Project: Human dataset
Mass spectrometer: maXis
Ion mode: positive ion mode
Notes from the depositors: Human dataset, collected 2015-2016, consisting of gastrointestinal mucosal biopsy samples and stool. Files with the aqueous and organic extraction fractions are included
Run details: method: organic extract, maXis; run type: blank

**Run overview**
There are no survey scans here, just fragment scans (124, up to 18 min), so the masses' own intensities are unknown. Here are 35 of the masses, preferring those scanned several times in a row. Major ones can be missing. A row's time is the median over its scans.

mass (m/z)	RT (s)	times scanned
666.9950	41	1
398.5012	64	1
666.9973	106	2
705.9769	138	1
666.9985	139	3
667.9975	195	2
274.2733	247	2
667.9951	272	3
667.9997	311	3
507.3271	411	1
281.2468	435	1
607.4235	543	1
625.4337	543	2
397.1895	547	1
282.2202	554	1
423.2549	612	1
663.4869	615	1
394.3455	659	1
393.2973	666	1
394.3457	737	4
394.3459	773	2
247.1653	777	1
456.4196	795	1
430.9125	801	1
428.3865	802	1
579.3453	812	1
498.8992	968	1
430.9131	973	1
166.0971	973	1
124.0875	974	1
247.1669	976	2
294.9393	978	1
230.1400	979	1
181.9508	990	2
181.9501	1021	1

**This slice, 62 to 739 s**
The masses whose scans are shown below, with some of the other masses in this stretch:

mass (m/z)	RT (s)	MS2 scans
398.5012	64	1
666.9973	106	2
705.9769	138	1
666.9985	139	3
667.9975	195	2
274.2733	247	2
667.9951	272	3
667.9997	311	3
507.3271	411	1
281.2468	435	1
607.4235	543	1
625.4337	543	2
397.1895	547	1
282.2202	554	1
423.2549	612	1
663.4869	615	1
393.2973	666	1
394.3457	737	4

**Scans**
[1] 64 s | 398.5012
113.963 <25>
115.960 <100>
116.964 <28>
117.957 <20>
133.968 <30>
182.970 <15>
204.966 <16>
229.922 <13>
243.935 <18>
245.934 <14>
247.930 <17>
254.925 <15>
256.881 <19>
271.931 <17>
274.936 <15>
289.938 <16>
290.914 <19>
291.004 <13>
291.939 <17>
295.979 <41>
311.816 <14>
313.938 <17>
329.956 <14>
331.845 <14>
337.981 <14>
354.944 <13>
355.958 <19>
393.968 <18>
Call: Reads as inorganic or metal-containing ion. This scan alone may not settle the call. Estimated probability 0.69.

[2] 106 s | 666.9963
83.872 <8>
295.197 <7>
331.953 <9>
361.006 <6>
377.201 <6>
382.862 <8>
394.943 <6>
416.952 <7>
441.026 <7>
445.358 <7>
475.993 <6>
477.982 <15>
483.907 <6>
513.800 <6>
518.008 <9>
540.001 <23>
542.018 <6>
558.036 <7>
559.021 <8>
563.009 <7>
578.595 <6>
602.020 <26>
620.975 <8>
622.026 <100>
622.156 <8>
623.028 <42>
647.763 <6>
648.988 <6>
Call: Candidate ion formulas, none certain: C18H20FN2O20S2+, score 0.18.

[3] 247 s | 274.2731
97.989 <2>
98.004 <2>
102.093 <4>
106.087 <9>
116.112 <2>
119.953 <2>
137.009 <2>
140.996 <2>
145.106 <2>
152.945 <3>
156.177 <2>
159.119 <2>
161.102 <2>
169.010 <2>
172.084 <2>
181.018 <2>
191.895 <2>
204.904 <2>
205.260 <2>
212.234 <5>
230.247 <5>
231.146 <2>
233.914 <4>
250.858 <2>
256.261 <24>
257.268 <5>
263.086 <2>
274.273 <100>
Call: C16H36NO2+; most likely C16H35NO2 as [M+H]+. No structure assigned. Estimated probability 0.87.
Chance of each structure: Palmitic acid, CCCCCCCCCCCCCCCC(=O)O as [M+NH4]+ 16%; Lauryldiethanolamine, CCCCCCCCCCCCN(CCO)CCO as [M+H]+ 8%; something else 76%
Peak assignments: 274.273: precursor; 256.261: C16H34NO+ (loss of H2O); 230.247: C14H32NO+ (loss of C2H4O); 106.087: C4H12NO2+ (loss of C12H24)

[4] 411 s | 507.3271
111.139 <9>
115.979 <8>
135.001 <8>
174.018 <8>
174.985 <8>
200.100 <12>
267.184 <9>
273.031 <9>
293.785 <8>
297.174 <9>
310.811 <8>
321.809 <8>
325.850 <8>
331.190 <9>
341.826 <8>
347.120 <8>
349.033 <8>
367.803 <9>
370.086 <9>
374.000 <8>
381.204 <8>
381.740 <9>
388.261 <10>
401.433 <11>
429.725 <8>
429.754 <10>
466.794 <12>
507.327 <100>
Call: Tentative composition C27H48NaO7+. Another ion of the same compound would help confirm this.

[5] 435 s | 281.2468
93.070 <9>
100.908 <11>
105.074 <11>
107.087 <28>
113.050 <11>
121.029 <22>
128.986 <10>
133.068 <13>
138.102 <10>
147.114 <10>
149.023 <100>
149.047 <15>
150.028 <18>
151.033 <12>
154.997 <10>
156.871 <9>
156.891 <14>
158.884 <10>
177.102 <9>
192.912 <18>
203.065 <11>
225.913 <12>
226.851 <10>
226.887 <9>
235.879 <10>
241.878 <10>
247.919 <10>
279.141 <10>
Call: Tentative composition C18H33O2+. Some main peaks are unassigned, so the spectrum may be mixed.

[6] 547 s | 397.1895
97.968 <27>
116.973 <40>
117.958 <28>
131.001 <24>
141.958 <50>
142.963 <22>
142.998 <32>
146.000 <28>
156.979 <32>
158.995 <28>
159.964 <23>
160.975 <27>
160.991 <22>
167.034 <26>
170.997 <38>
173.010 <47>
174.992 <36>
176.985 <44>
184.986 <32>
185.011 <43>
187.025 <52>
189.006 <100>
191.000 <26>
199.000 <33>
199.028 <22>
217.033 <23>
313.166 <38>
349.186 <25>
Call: Precursor loses CH4S to 349.186.

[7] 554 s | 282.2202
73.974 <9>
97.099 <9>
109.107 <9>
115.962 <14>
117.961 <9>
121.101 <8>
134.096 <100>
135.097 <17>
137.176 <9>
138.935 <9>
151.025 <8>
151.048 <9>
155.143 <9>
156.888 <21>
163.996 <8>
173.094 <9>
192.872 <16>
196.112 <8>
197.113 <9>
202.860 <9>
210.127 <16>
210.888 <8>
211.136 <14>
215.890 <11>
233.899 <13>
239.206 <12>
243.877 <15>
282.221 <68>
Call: C20H28N+; most likely C20H27N as [M+H]+. No structure assigned. Estimated probability 0.77.
Peak assignments: 282.221: precursor; 210.127: C15H16N+ (loss of C5H12); 196.112: C14H14N+ (loss of C6H14); 134.096: C9H12N+ (loss of C11H16); 121.101: C9H13+ (loss of C11H15N)

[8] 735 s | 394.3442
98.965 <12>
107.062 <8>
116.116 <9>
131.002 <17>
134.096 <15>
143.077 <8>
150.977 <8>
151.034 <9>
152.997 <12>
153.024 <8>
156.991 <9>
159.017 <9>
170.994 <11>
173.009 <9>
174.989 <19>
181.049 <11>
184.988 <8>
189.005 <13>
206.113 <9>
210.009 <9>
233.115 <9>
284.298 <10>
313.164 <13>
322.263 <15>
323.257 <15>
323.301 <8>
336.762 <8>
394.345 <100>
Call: Tentative composition C28H44N+. This scan alone may not settle the call.

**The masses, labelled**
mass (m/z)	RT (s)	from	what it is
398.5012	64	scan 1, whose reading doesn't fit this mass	unknown
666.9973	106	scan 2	unknown
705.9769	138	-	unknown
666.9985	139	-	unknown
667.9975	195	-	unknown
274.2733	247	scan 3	probably C16H35NO2 [M+H]+
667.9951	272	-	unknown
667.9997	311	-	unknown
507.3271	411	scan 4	tentatively C27H48NaO7+
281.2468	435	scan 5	tentatively C18H33O2+ (the spectrum may be mixed)
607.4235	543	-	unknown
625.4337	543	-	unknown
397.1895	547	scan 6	unknown
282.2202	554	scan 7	probably C20H27N [M+H]+
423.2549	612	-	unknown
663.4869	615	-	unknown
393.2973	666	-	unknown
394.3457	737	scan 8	tentatively C28H44N+